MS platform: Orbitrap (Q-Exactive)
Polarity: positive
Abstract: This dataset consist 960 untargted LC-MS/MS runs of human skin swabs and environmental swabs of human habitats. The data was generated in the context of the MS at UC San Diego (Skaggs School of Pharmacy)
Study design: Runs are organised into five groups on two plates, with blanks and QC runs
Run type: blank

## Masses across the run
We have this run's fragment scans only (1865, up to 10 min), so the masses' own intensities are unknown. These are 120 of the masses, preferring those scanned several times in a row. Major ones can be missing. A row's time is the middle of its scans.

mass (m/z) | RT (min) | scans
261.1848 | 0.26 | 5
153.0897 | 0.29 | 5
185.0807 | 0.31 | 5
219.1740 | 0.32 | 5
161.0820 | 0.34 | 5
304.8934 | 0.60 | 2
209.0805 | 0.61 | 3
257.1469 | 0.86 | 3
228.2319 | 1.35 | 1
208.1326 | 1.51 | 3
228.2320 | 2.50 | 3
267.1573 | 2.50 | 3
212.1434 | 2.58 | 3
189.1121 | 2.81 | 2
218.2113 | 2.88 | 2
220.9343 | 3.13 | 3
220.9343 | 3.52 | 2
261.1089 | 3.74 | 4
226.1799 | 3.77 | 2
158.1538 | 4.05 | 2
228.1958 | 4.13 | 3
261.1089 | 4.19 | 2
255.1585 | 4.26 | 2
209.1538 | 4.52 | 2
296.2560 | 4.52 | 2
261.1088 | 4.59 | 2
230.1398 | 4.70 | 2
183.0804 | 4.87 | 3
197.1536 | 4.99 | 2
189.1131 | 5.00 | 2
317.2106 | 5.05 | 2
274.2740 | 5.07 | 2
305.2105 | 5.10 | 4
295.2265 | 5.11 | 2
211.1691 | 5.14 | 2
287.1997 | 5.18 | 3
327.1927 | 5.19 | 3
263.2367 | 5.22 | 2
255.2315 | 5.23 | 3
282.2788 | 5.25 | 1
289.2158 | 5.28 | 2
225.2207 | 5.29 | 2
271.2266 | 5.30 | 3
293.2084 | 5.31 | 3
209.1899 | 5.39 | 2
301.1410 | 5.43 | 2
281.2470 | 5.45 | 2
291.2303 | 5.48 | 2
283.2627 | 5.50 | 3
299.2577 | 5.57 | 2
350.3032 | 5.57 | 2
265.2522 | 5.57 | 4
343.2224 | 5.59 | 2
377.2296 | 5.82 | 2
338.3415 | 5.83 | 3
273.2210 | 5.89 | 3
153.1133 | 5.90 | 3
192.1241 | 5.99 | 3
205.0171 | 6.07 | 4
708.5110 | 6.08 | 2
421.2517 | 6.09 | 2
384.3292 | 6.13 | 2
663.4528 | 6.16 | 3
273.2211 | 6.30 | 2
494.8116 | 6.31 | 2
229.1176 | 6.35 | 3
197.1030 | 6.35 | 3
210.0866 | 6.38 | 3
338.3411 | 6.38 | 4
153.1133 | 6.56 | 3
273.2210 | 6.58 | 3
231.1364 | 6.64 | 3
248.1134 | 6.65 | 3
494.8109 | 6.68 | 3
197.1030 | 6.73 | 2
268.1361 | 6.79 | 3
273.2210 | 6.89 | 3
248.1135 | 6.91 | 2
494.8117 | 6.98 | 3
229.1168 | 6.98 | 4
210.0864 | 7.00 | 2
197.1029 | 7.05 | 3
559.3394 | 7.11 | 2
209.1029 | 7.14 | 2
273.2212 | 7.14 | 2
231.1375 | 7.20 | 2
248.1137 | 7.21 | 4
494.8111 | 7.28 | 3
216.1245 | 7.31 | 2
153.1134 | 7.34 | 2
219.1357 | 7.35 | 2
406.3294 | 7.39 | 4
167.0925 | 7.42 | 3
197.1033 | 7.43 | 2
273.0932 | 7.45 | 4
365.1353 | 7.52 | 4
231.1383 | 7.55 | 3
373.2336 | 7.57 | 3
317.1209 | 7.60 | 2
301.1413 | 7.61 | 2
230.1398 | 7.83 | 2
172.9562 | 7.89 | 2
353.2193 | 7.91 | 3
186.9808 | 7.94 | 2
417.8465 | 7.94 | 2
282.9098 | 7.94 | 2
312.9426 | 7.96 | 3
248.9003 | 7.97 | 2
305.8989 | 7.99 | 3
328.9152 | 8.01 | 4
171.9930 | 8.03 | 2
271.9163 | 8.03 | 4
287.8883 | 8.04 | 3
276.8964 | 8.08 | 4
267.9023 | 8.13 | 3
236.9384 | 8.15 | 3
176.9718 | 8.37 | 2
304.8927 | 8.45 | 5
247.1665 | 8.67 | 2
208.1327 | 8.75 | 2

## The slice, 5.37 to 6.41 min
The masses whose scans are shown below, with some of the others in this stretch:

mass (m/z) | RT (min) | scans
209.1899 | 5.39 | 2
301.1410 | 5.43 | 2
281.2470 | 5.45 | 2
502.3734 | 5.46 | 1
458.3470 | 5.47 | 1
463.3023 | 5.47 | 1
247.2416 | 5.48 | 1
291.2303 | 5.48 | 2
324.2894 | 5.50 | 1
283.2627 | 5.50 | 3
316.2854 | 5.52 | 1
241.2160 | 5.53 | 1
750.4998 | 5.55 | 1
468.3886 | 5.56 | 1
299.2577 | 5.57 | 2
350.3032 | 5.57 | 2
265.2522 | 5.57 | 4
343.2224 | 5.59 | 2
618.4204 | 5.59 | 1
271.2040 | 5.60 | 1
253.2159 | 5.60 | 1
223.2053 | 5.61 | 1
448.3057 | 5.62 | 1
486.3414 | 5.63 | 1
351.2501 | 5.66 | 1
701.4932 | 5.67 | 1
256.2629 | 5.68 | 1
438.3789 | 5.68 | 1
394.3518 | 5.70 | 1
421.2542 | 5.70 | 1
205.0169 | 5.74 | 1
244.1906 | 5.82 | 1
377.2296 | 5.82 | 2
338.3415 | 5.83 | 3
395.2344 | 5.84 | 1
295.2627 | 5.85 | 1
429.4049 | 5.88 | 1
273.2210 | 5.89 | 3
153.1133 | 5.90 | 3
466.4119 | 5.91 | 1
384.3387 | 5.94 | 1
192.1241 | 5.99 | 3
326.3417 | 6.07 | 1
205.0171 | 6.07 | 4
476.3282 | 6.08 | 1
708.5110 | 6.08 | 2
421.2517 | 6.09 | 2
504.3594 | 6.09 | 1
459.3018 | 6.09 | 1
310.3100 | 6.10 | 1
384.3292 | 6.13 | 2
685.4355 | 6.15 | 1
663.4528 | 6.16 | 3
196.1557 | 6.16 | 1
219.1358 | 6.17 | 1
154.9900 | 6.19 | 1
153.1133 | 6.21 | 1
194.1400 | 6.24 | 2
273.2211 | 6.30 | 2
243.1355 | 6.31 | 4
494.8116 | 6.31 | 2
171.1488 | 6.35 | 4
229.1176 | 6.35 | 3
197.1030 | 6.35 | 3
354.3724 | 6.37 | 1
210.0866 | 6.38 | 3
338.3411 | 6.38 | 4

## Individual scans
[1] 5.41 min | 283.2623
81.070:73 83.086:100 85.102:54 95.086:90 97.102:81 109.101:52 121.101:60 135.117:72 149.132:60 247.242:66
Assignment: C18H35O2+; most likely C18H34O2 as [M+H]+. No structure assigned. Confidence 0.87. Likely class: Fatty Acyls.
Assigned peaks: 81.070: C6H9+ | 83.086: C6H11+ | 85.102: C6H13+ | 95.086: C7H11+ | 97.102: C7H13+ | 109.101: C8H13+ | 121.101: C9H13+ | 135.117: C10H15+ | 149.132: C11H17+

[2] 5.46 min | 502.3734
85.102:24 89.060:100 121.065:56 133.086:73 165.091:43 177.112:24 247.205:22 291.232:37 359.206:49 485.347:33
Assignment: C27H52NO7+; most likely C27H48O7 as [M+NH4]+. No structure assigned. Confidence 0.99. Likely class: Benzene and substituted derivatives.
Assigned peaks: 85.102: C6H13+ | 121.065: C8H9O+ | 165.091: C10H13O2+ | 247.205: C17H27O+
Possible structures for C27H48O7 [M+NH4]+ (probability): CCCCCCC(C)(C)c1ccc(OCCOCCOCCOCCOCCOCCO)cc1 (21%) | CCCCCCCCCc1ccc(OCCOCCOCCOCCOCCOCCO)cc1 (14%) | other (65%)

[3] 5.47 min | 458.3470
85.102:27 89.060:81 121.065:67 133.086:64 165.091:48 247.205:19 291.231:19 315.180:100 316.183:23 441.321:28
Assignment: The ion is C25H48NO6+. Confidence 1.00. Likely class: Benzene and substituted derivatives.
Assigned peaks: 85.102: C6H13+ | 121.065: C8H9O+ | 165.091: C10H13O2+ | 247.205: C17H27O+

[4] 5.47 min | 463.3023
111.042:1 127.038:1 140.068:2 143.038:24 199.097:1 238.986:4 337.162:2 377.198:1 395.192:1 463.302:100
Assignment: The ion is C25H44NaO6+. This ion alone may not settle the call.

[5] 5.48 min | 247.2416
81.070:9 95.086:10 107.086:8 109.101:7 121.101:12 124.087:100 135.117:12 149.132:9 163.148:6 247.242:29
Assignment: The ion is C18H31+. Some main peaks are unassigned, so the spectrum may be mixed.

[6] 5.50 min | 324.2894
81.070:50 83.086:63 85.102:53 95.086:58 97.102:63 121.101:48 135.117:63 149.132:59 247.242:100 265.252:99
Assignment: Best ion formula, uncertain: C20H38NO2+. Confidence 0.89.
Assigned peaks: 81.070: C6H9+ | 83.086: C6H11+ | 85.102: C6H13+ | 95.086: C7H11+ | 97.102: C7H13+ | 121.101: C9H13+ | 135.117: C10H15+ | 149.132: C11H17+ | 247.242: C18H31+

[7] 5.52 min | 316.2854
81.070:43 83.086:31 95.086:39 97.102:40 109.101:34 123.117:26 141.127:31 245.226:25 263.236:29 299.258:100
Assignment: C18H38NO3+; most likely C18H34O3 as [M+NH4]+. No structure assigned. Confidence 0.95. Likely class: Fatty Acyls.
Assigned peaks: 81.070: C6H9+ | 83.086: C6H11+ | 95.086: C7H11+ | 97.102: C7H13+ | 109.101: C8H13+ | 123.117: C9H15+ | 141.127: C9H17O+
Possible structures for C18H34O3 [M+NH4]+ (probability): FA 18:1+1O, CCCCCCCCC1OC1CCCCCCCC(=O)O (29%) | 10-Oxooctadecanoic acid, CCCCCCCCC(=O)CCCCCCCCC(=O)O (25%) | 9-Oxooctadecanoic acid, CCCCCCCCCC(=O)CCCCCCCC(=O)O (4%) | other (42%)

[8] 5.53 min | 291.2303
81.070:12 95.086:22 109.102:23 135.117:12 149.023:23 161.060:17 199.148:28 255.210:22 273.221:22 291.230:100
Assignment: Losses from the precursor: H2O to 273.221, 2 H2O to 255.210. Small ions: 135.117 C10H15+, 109.102 C8H13+, 95.086 C7H11+, 81.070 C6H9+.

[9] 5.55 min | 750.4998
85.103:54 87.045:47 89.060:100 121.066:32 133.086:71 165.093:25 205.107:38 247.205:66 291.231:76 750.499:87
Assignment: [M+NH4]+ of C38H68O13; a weak lead is CCCCCCCCCc1ccc(OCCOCCOCCOCCOCCOCCOCCOCCOCCOCCOCCC(=O)O)cc1 or something close to it.

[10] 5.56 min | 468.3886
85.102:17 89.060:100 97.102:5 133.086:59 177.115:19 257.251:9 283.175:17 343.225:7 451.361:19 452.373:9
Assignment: C24H54NO7+; most likely C24H50O7 as [M+NH4]+. No structure assigned. Confidence 0.81. Likely class: Organooxygen compounds.
Assigned peaks: 85.102: C6H13+ | 97.102: C7H13+
Possible structures for C24H50O7 [M+NH4]+ (probability): Hexaethylene glycol monododecyl ether, CCCCCCCCCCCCOCCOCCOCCOCCOCCOCCO (38%) | CCCCCCCCCCC(C)OCCOCCOCCOCCOCCOCCO (in silico) (5%) | other (57%)

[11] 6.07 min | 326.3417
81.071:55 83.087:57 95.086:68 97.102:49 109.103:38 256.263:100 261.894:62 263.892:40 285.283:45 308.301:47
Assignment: Small ions: 95.086 C7H11+.

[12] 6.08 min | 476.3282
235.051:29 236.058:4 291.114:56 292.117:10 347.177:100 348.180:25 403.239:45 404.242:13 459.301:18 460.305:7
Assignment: Best ion formula, uncertain: C28H47NO3P+.

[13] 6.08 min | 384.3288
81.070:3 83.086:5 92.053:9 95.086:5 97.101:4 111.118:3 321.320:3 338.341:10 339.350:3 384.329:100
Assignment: Best ion formula, uncertain: C23H46NOS+. The call may need more than this one scan. Confidence 0.59.
Assigned peaks: 81.070: C6H9+ | 83.086: C6H11+ | 92.053: C3H10NS+ | 95.086: C7H11+ | 97.101: C7H13+ | 384.329: C23H46NOS+ precursor

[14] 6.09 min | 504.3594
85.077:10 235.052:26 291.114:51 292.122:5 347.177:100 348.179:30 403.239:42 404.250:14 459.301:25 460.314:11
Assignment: Best ion formula, uncertain: C30H51NO3P+. This ion alone may not settle the call.

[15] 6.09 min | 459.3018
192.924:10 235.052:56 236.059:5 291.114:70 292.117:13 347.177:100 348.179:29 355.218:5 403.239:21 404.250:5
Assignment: C28H44O3P+; most likely C28H43O3P as [M+H]+. No structure assigned.

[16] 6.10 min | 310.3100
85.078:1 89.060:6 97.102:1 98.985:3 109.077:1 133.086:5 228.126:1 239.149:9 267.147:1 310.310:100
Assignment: The ion is C20H40NO+. A better scan would help confirm this.

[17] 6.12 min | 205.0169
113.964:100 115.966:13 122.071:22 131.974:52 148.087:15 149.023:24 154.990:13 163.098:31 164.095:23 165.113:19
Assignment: Reads as iron adduct ion (FeC7H9N4+). A better scan would help confirm this. Confidence 0.83.

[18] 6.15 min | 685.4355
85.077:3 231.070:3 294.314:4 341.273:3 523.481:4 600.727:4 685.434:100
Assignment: Best ion formula, uncertain: C42H63NaO4P+. A better scan would help confirm this.

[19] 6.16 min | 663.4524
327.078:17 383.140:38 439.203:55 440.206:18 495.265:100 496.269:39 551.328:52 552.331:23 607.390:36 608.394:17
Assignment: The ion is C42H64O4P+.

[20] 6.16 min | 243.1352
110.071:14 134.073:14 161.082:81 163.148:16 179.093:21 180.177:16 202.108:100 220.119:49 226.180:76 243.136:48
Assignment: The ion is C12H15N6+. This ion alone may not settle the call.

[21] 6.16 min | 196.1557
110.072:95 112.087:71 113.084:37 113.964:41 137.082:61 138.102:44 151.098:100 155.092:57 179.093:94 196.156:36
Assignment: Best ion formula, uncertain: C9H18N5+. Confidence 0.88.
Assigned peaks: 110.072: C5H8N3+ | 112.087: C5H10N3+ | 137.082: C6H9N4+ | 138.102: C7H12N3+ | 151.098: C7H11N4+ | 196.156: C9H18N5+ precursor

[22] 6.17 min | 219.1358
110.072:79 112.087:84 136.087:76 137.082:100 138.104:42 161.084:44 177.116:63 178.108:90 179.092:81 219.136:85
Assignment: The ion is C10H15N6+.

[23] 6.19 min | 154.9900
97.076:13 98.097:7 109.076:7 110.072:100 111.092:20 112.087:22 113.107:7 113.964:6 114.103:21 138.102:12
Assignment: Not annotated.

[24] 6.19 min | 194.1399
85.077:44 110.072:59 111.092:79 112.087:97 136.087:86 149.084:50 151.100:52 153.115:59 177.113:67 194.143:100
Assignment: Losses from the precursor: NH3 to 177.113. Small ions: 112.087 C5H10N3+, 111.092 C6H11N2+, 110.072 C5H8N3+, 85.077 C4H9N2+.

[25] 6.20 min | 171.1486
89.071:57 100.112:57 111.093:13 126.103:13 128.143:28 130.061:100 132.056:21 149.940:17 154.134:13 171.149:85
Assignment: Best ion formula, uncertain: C9H19N2O+.

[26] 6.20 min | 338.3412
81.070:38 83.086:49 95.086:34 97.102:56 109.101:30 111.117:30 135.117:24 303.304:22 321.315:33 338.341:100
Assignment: C22H44NO+; most likely C22H43NO as [M+H]+. No structure assigned. Confidence 0.97. Likely class: Fatty Acyls.
Assigned peaks: 81.070: C6H9+ | 83.086: C6H11+ | 95.086: C7H11+ | 97.102: C7H13+ | 109.101: C8H13+ | 111.117: C8H15+ | 135.117: C10H15+ | 338.341: C22H44NO+ precursor

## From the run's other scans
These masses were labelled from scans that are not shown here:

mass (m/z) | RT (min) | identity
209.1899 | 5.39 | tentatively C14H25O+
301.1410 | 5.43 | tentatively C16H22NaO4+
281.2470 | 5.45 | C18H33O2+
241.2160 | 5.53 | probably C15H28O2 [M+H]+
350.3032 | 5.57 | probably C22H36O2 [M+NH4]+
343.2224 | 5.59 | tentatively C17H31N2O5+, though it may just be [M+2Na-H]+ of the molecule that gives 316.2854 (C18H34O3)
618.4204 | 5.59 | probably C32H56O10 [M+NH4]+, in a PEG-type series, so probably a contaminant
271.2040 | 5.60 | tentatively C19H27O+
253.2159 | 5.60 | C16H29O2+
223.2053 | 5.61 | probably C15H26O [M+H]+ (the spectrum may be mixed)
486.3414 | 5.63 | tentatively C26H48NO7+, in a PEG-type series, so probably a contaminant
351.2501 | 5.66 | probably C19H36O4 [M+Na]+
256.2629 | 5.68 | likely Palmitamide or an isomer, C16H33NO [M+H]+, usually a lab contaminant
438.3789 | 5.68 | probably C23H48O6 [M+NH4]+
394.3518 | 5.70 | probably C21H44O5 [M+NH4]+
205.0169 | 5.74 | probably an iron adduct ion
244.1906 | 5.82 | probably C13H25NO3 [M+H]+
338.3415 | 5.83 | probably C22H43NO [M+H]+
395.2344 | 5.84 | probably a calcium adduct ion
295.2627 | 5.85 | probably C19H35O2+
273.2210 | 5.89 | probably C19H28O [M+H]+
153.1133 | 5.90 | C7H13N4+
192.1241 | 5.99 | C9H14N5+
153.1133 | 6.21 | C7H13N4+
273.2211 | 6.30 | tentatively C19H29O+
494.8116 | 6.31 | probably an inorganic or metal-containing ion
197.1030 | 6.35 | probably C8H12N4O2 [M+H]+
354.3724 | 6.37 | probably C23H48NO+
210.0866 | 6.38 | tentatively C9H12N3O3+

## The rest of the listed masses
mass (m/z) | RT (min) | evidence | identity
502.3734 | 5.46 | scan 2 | probably C27H48O7 [M+NH4]+, in a PEG-type series, so probably a contaminant
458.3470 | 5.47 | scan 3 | C25H48NO6+, in a PEG-type series, so probably a contaminant
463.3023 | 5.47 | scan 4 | probably C25H44NaO6+
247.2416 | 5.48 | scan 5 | probably C18H31+ (the spectrum may be mixed)
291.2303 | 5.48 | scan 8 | unassigned
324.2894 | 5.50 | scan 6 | tentatively C20H38NO2+
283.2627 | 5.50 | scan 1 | probably C18H34O2 [M+H]+
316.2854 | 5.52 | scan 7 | probably C18H34O3 [M+NH4]+
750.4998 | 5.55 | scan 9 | tentatively CCCCCCCCCc1ccc(OCCOCCOCCOCCOCCOCCOCCOCCOCCOCCOCCC(=O)O)cc1 or an isomer, C38H68O13 [M+NH4]+, usually a lab contaminant
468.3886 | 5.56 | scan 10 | probably C24H50O7 [M+NH4]+
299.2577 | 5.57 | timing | probably [M+H]+ of the molecule that gives 316.2854 (C18H34O3)
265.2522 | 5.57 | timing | probably [M+H-H2O]+ of the molecule that gives 283.2627 (C18H34O2)
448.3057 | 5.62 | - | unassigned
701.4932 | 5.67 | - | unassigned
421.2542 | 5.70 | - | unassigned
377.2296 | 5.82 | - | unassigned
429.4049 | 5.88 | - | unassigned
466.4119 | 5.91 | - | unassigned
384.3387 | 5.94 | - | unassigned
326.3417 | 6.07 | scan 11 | unassigned
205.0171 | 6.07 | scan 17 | probably an iron adduct ion
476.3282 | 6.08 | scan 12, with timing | probably [M+NH4]+ of the molecule that gives 459.3018 (C28H43O3P)
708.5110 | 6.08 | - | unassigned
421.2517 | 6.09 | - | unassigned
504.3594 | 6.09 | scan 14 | tentatively C30H51NO3P+
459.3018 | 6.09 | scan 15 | probably C28H43O3P [M+H]+
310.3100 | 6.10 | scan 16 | probably C20H40NO+
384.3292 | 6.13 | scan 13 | tentatively C23H46NOS+
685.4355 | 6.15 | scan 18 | tentatively C42H63NaO4P+
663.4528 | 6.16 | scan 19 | probably C42H64O4P+
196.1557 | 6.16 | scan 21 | tentatively C9H18N5+
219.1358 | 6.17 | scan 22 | probably C10H15N6+
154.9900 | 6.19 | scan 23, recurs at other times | unassigned (perhaps background, or a peak's tail)
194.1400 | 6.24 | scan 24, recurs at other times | unassigned (perhaps background, or a peak's tail)
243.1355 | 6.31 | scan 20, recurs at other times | probably C12H15N6+ (perhaps background, or a peak's tail)
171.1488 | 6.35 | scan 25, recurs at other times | tentatively C9H19N2O+ (perhaps background, or a peak's tail)
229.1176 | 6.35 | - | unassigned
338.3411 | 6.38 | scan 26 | probably C22H43NO [M+H]+

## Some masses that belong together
- At 5.50 min, 2 masses probably come from one molecule, C18H34O2: 283.2627 [M+H]+ and 265.2522 [M+H-H2O]+.
- At 5.52 min, 2 masses probably come from one molecule, C18H34O3: 316.2854 [M+NH4]+ and 299.2577 [M+H]+.
- At 6.09 min, 2 masses probably come from one molecule, C28H43O3P: 459.3018 [M+H]+ and 476.3282 [M+NH4]+.